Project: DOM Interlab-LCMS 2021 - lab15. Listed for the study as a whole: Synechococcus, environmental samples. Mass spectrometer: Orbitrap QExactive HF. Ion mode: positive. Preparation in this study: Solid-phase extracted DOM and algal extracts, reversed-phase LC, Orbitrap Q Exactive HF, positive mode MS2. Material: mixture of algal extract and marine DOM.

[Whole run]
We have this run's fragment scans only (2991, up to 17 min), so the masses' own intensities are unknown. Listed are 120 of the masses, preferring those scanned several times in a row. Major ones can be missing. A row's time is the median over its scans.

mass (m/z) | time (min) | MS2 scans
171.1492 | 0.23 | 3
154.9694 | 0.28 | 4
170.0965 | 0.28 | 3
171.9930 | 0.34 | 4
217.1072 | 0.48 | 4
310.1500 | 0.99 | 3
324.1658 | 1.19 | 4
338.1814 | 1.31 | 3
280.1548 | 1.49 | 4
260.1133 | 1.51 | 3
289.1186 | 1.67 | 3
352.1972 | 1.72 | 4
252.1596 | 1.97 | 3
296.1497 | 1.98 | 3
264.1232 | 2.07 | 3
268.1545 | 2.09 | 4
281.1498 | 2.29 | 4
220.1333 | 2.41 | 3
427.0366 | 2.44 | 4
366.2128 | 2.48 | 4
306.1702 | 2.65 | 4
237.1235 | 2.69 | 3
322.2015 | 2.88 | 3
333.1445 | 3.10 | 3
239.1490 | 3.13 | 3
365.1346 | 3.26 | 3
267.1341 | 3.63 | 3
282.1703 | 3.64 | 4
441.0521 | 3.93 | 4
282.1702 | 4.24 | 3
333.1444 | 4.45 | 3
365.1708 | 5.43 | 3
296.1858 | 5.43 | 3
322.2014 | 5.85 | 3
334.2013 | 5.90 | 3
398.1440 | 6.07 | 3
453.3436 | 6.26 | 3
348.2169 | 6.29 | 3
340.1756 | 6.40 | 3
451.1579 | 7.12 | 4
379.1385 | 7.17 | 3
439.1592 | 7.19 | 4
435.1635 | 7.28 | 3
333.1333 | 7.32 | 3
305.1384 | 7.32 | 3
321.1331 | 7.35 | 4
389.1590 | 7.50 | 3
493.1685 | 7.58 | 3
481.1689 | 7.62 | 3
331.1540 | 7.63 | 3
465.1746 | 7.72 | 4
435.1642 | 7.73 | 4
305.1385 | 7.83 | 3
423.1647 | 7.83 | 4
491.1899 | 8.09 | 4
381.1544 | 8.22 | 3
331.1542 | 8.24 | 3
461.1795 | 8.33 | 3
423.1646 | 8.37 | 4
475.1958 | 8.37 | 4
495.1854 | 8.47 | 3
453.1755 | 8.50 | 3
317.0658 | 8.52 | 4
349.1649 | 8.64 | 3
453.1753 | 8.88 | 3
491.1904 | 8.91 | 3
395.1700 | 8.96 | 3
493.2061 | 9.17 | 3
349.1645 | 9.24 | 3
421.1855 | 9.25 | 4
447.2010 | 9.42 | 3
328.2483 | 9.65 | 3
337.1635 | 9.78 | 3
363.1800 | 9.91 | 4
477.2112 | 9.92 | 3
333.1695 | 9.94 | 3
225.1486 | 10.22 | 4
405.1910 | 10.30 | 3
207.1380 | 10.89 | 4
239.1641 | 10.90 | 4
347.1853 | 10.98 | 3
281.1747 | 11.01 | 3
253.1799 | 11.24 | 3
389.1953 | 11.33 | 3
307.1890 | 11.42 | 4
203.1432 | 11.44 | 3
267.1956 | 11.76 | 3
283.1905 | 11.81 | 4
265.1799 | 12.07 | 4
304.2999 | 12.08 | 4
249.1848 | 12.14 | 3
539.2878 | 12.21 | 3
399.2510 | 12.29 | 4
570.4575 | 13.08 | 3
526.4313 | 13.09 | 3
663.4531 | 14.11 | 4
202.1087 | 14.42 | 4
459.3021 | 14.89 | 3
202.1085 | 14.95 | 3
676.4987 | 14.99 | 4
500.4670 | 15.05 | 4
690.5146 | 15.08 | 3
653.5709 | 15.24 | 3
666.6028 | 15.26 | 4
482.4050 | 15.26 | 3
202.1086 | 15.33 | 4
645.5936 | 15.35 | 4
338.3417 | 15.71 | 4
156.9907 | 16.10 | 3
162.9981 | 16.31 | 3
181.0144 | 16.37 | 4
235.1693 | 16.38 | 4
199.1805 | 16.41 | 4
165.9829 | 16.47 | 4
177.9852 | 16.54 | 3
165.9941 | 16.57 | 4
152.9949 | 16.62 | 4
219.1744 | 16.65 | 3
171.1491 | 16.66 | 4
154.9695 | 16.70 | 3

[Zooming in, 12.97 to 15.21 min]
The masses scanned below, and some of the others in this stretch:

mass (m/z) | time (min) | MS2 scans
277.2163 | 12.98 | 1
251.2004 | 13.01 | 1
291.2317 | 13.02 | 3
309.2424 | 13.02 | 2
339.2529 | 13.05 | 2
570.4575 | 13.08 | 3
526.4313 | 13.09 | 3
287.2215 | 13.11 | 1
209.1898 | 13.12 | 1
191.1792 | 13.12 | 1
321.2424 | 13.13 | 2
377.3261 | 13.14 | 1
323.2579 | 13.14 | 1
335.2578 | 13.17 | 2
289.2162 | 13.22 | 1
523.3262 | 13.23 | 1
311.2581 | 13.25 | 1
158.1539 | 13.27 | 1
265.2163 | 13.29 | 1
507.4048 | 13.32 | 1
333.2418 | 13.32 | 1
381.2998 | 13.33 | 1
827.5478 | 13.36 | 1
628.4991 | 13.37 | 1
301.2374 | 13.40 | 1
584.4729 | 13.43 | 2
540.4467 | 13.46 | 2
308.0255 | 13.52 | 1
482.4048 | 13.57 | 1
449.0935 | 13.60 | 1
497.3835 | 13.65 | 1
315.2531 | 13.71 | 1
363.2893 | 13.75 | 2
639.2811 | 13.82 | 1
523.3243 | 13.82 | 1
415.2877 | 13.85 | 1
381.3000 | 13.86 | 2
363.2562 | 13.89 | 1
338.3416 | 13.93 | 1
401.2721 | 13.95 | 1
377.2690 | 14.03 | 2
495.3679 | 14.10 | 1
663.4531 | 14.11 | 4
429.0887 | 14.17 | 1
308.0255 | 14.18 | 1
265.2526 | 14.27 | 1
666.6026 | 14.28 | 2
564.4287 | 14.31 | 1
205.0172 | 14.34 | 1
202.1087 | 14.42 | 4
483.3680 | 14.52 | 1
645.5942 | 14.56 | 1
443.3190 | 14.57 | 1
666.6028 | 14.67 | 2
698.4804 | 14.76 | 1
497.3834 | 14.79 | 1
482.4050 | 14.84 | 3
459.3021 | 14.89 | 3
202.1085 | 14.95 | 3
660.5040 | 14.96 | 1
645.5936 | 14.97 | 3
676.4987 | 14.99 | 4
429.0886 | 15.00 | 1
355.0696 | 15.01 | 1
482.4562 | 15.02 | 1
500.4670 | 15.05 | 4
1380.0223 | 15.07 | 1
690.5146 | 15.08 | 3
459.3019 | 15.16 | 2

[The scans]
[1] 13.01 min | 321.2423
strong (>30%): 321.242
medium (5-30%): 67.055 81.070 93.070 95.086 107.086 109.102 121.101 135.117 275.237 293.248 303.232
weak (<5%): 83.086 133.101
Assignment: Composition C20H33O3+; not identified further.
Annotated peaks:
  67.055 C5H7+
  81.070 C6H9+
  83.086 C6H11+
  93.070 C7H9+
  95.086 C7H11+
  107.086 C8H11+
  109.102 C8H13+
  121.101 C9H13+
  133.101 C10H13+
  135.117 C10H15+
  275.237 C19H31O+ (loss of CH2O2)
  293.248 C19H33O2+ (loss of CO)
  303.232 C20H31O2+ (loss of H2O)
  321.242 precursor

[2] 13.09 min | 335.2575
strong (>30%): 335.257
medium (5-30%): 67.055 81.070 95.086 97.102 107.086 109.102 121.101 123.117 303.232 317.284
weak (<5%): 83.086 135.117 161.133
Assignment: Composition C21H35O3+; not identified further.
Annotated peaks:
  67.055 C5H7+
  81.070 C6H9+
  83.086 C6H11+
  95.086 C7H11+
  97.102 C7H13+
  107.086 C8H11+
  109.102 C8H13+
  121.101 C9H13+
  123.117 C9H15+
  135.117 C10H15+
  161.133 C12H17+
  303.232 C20H31O2+ (loss of CH4O)
  335.257 precursor

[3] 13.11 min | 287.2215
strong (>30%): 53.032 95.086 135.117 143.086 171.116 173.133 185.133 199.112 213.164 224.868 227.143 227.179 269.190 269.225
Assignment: Likely formula C16H30O4 ([M+H]+, ion C16H31O4+).

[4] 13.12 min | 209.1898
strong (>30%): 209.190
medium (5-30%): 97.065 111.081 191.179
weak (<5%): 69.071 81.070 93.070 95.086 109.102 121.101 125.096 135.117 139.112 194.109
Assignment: Composition C14H25O+; not identified further.
Annotated peaks:
  69.071 C5H9+
  81.070 C6H9+
  93.070 C7H9+
  95.086 C7H11+
  97.065 C6H9O+
  109.102 C8H13+
  111.081 C7H11O+ (loss of C7H14)
  121.101 C9H13+ (loss of C5H12O)
  125.096 C8H13O+ (loss of C6H12)
  135.117 C10H15+ (loss of C4H10O)
  139.112 C9H15O+ (loss of C5H10)
  191.179 C14H23+ (loss of H2O)
  209.190 precursor

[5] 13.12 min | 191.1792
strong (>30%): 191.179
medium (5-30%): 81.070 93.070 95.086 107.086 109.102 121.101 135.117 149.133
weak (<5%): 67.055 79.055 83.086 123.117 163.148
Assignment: Composition C14H23+; not identified further.
Annotated peaks:
  67.055 C5H7+
  79.055 C6H7+
  81.070 C6H9+
  83.086 C6H11+
  93.070 C7H9+ (loss of C7H14)
  95.086 C7H11+ (loss of C7H12)
  107.086 C8H11+ (loss of C6H12)
  109.102 C8H13+ (loss of C6H10)
  121.101 C9H13+ (loss of C5H10)
  123.117 C9H15+ (loss of C5H8)
  135.117 C10H15+ (loss of C4H8)
  149.133 C11H17+ (loss of C3H6)
  163.148 C12H19+ (loss of C2H4)
  191.179 precursor

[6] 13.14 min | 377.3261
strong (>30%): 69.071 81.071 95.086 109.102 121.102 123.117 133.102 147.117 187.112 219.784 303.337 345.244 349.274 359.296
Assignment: Best ion formula, uncertain: C21H45O5+.
Annotated peaks:
  69.071 C5H9+
  81.071 C6H9+
  95.086 C7H11+
  109.102 C8H13+
  121.102 C9H13+
  123.117 C9H15+
  133.102 C10H13+
  147.117 C11H15+

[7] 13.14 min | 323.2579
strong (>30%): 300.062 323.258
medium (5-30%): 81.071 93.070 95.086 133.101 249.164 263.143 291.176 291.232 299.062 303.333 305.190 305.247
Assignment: Composition C20H35O3+; not identified further.

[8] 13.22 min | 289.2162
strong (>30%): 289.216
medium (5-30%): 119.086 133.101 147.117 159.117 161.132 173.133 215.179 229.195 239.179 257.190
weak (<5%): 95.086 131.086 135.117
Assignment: Composition C19H29O2+; not identified further.
Annotated peaks:
  95.086 C7H11+
  119.086 C9H11+
  131.086 C10H11+
  133.101 C10H13+
  135.117 C10H15+
  147.117 C11H15+
  159.117 C12H15+
  161.132 C12H17+
  173.133 C13H17+
  215.179 C16H23+ (loss of C3H6O2)
  229.195 C17H25+ (loss of C2H4O2)
  239.179 C18H23+
  257.190 C18H25O+ (loss of CH4O)
  289.216 precursor

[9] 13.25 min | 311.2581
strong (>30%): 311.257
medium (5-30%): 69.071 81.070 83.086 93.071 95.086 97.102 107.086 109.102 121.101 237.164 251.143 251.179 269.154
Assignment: Composition C19H35O3+; not identified further.
Annotated peaks:
  69.071 C5H9+
  81.070 C6H9+
  83.086 C6H11+
  93.071 C7H9+
  95.086 C7H11+
  97.102 C7H13+
  107.086 C8H11+
  109.102 C8H13+
  121.101 C9H13+
  311.257 precursor

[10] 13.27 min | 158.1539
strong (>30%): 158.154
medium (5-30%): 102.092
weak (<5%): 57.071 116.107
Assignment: Likely formula C9H19NO ([M+H]+, ion C9H20NO+).
Annotated peaks:
  57.071 C4H9+
  102.092 C5H12NO+ (loss of C4H8)
  158.154 precursor

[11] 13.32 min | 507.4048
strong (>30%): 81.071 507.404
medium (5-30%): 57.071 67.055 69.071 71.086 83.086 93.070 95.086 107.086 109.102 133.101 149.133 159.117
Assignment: Best ion formula, uncertain: C31H55O5+.
Annotated peaks:
  57.071 C4H9+
  67.055 C5H7+
  69.071 C5H9+
  71.086 C5H11+
  81.071 C6H9+
  83.086 C6H11+
  93.070 C7H9+
  95.086 C7H11+
  107.086 C8H11+
  109.102 C8H13+
  133.101 C10H13+
  149.133 C11H17+
  159.117 C12H15+
  507.404 precursor

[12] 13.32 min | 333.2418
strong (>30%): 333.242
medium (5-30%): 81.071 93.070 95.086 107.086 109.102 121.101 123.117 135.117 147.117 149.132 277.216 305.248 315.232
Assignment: Formula only (level 4): ion C21H33O3+; adduct uncertain.
Annotated peaks:
  81.071 C6H9+
  93.070 C7H9+
  95.086 C7H11+
  107.086 C8H11+
  109.102 C8H13+
  121.101 C9H13+
  123.117 C9H15+
  135.117 C10H15+
  147.117 C11H15+
  149.132 C11H17+
  277.216 C18H29O2+ (loss of C3H4O)
  305.248 C20H33O2+ (loss of CO)
  315.232 C21H31O2+ (loss of H2O)
  333.242 precursor

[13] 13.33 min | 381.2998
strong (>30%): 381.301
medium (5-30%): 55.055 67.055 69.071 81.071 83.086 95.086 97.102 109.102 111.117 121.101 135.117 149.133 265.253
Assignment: Composition C23H41O4+; not identified further. Class: Glycerolipids.
Annotated peaks:
  55.055 C4H7+
  67.055 C5H7+
  69.071 C5H9+
  81.071 C6H9+
  83.086 C6H11+
  95.086 C7H11+
  97.102 C7H13+
  109.102 C8H13+
  111.117 C8H15+
  121.101 C9H13+
  135.117 C10H15+
  149.133 C11H17+
  265.253 C18H33O+
  381.301 precursor

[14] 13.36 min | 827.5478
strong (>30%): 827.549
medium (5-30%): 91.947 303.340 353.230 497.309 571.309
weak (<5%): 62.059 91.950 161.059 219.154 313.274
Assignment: Best ion formula, uncertain: C43H80NaO13+.
Annotated peaks:
  161.059 C8H10NaO2+
  313.274 C19H37O3+
  353.230 C18H34NaO5+
  497.309 C25H46NaO8+
  571.309 C27H48NaO11+
  827.549 precursor

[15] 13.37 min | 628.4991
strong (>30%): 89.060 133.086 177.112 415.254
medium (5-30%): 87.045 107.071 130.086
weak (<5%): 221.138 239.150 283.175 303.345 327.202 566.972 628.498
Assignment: Likely formula C32H66O10 ([M+NH4]+, ion C32H70NO10+). Class: Organooxygen compounds.
Annotated peaks:
  87.045 C4H7O2+
  89.060 C4H9O2+
  107.071 C4H11O3+
  133.086 C6H13O3+
  177.112 C8H17O4+
  221.138 C10H21O5+
  283.175 C12H27O7+
  327.202 C14H31O8+
  415.254 C18H39O10+
  628.498 precursor
Chance of each structure for C32H66O10 [M+NH4]+:
  50% CCCCCCCCCCCCCCOCCOCCOCCOCCOCCOCCOCCOCCOCCO
  50% something else

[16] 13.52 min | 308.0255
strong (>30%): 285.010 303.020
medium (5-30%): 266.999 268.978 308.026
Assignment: Likely siloxane background ion.

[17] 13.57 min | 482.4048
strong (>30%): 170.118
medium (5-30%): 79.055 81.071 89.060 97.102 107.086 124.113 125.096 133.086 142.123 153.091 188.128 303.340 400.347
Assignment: Best ion formula, uncertain: C25H56NO7+. This spectrum alone may not be enough to confirm it.
Annotated peaks:
  79.055 C6H7+
  81.071 C6H9+
  97.102 C7H13+
  107.086 C8H11+
  125.096 C8H13O+
  153.091 C9H13O2+
  170.118 C9H16NO2+
  188.128 C9H18NO3+

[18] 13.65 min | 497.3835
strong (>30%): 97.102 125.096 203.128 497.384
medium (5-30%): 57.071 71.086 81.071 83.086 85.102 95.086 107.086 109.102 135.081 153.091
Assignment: Best ion formula, uncertain: C29H53O6+.
Annotated peaks:
  57.071 C4H9+
  71.086 C5H11+
  81.071 C6H9+
  83.086 C6H11+
  85.102 C6H13+
  95.086 C7H11+
  97.102 C7H13+
  107.086 C8H11+
  109.102 C8H13+
  125.096 C8H13O+
  135.081 C9H11O+
  153.091 C9H13O2+
  203.128 C10H19O4+
  497.384 precursor

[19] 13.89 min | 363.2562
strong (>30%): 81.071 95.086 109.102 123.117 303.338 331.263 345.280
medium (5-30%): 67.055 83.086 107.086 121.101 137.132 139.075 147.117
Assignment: Small ions: 147.117 C11H15+, 137.132 C10H17+, 123.117 C9H15+, 121.101 C9H13+, 109.102 C8H13+, 107.086 C8H11+, 95.086 C7H11+, 83.086 C6H11+, 81.071 C6H9+, 67.055 C5H7+.

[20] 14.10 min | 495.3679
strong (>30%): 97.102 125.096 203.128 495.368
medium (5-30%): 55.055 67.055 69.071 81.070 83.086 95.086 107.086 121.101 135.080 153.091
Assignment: Best ion formula, uncertain: C29H51O6+.
Annotated peaks:
  55.055 C4H7+
  67.055 C5H7+
  69.071 C5H9+
  81.070 C6H9+
  83.086 C6H11+
  95.086 C7H11+
  97.102 C7H13+
  107.086 C8H11+
  121.101 C9H13+
  125.096 C8H13O+
  135.080 C9H11O+
  153.091 C9H13O2+
  203.128 C10H19O4+
  495.368 precursor

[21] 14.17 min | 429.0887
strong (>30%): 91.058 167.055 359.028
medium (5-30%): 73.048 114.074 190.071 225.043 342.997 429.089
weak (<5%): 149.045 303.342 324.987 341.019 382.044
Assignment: Likely siloxane background ion.

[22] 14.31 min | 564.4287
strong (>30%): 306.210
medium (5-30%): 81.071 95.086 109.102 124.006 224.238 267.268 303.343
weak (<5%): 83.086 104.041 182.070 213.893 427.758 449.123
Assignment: Tentative formulas, best first: C30H62NO6S+ 0.73. If C30H62NO6S+: fragment formulas: 306.210 C15H32NO3S+, 267.268 C18H35O+, 224.238 C15H30N+, 124.006 C2H6NO3S+, 109.102 C8H13+, 95.086 C7H11+, 83.086 C6H11+, 81.071 C6H9+.

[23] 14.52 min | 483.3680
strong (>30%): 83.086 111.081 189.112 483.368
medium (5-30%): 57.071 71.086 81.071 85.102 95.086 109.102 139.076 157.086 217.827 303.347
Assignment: Best ion formula, uncertain: C28H51O6+.
Annotated peaks:
  57.071 C4H9+
  71.086 C5H11+
  81.071 C6H9+
  83.086 C6H11+
  85.102 C6H13+
  95.086 C7H11+
  109.102 C8H13+
  111.081 C7H11O+
  139.076 C8H11O2+
  157.086 C8H13O3+
  189.112 C9H17O4+
  483.368 precursor

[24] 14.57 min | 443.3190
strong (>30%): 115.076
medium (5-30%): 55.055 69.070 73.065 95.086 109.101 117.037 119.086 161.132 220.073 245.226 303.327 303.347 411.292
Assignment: Best ion formula, uncertain: C25H47O4S+.
Annotated peaks:
  55.055 C4H7+
  69.070 C5H9+
  73.065 C4H9O+
  95.086 C7H11+
  109.101 C8H13+
  115.076 C6H11O2+
  117.037 C5H9OS+
  119.086 C9H11+
  161.132 C12H17+

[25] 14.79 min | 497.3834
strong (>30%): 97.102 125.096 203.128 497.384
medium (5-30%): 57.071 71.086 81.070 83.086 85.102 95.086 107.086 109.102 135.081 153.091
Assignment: Best ion formula, uncertain: C29H53O6+.
Annotated peaks:
  57.071 C4H9+
  71.086 C5H11+
  81.070 C6H9+
  83.086 C6H11+
  85.102 C6H13+
  95.086 C7H11+
  97.102 C7H13+
  107.086 C8H11+
  109.102 C8H13+
  125.096 C8H13O+
  135.081 C9H11O+
  153.091 C9H13O2+
  203.128 C10H19O4+
  497.384 precursor

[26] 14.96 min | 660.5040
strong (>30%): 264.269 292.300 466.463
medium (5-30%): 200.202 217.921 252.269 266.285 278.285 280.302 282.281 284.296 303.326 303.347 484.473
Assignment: Best ion formula, uncertain: C36H70NO9+. Class: Sphingolipids.
Annotated peaks:
  200.202 C12H26NO+
  252.269 C17H34N+
  264.269 C18H34N+
  266.285 C18H36N+
  278.285 C19H36N+
  280.302 C19H38N+
  282.281 C18H36NO+
  284.296 C18H38NO+
  292.300 C20H38N+
  466.463 C30H60NO2+
  484.473 C30H62NO3+

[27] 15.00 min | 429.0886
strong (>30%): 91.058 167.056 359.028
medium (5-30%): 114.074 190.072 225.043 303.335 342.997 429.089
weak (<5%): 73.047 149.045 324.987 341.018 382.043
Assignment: Likely siloxane background ion.

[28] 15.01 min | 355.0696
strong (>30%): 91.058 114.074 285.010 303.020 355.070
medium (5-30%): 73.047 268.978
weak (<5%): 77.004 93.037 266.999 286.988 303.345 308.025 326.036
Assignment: Likely siloxane background ion.

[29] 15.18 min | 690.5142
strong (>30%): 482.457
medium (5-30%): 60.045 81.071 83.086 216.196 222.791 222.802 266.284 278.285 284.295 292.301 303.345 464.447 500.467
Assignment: Probably HexCer 31:1;O4, C37H71NO10, as [M+H]+.
Annotated peaks:
  60.045 C2H6NO+
  81.071 C6H9+
  83.086 C6H11+
  216.196 C12H26NO2+
  278.285 C19H36N+
  284.295 C18H38NO+
  292.301 C20H38N+
  464.447 C30H58NO2+
  482.457 C30H60NO3+
  500.467 C30H62NO4+

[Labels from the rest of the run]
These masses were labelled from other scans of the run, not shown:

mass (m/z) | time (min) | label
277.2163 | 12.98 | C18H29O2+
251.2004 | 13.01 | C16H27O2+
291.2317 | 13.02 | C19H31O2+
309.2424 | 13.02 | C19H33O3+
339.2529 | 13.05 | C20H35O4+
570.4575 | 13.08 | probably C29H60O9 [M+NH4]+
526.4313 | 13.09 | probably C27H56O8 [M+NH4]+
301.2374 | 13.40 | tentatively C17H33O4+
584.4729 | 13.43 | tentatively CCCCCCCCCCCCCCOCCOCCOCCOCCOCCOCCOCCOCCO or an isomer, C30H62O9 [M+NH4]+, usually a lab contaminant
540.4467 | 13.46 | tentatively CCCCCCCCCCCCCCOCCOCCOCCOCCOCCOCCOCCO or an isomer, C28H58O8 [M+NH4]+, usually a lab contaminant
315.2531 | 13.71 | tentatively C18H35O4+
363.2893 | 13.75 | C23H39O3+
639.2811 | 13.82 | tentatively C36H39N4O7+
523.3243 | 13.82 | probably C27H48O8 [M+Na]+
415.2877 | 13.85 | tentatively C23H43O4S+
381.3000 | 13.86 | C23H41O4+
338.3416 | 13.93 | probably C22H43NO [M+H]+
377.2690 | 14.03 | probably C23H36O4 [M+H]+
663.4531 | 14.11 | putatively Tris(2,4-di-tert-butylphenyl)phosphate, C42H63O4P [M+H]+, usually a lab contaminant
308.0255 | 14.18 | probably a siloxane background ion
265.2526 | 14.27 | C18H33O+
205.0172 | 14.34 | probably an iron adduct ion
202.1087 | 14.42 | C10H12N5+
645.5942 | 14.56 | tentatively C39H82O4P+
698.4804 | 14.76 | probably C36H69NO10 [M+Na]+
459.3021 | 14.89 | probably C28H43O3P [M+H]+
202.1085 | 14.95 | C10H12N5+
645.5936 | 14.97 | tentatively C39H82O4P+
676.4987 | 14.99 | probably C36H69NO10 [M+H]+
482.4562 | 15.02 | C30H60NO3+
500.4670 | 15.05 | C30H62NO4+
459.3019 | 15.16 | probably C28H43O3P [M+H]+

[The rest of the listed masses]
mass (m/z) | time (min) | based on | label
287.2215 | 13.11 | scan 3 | probably C16H30O4 [M+H]+
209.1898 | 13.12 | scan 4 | C14H25O+
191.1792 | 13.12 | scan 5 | C14H23+
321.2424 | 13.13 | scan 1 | C20H33O3+
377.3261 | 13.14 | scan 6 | tentatively C21H45O5+
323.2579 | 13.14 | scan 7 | probably C20H35O3+
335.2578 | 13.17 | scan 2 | C21H35O3+
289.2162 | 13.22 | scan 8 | C19H29O2+
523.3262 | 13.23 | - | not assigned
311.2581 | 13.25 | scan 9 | C19H35O3+
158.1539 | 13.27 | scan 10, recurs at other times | probably C9H19NO [M+H]+ (perhaps background, or a peak's tail)
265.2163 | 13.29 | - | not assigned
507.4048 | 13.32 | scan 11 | tentatively C31H55O5+
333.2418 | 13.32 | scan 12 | C21H33O3+
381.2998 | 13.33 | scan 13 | C23H41O4+
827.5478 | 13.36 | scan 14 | tentatively C43H80NaO13+
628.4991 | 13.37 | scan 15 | probably C32H66O10 [M+NH4]+
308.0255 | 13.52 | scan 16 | probably a siloxane background ion
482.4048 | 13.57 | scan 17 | tentatively C25H56NO7+
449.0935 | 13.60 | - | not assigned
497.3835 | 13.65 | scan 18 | tentatively C29H53O6+
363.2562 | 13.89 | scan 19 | not assigned
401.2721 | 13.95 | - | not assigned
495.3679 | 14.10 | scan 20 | tentatively C29H51O6+
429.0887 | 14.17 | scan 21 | probably a siloxane background ion
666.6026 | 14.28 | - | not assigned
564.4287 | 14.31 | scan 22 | not assigned
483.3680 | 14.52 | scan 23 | tentatively C28H51O6+
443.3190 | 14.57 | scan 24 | tentatively C25H47O4S+
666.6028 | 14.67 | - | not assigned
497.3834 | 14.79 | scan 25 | tentatively C29H53O6+
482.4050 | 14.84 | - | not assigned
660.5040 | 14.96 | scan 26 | tentatively C36H70NO9+
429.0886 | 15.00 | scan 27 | probably a siloxane background ion
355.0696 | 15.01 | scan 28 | probably a siloxane background ion
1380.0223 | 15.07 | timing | probably [2M+H]+ of the molecule that gives 690.5146 (likely HexCer 31:1;O4)
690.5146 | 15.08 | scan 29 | likely HexCer 31:1;O4, C37H71NO10 [M+H]+

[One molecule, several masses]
- At 15.08 min, 2 masses probably come from one molecule, likely HexCer 31:1;O4 (C37H71NO10): 690.5146 [M+H]+ and 1380.0223 [2M+H]+.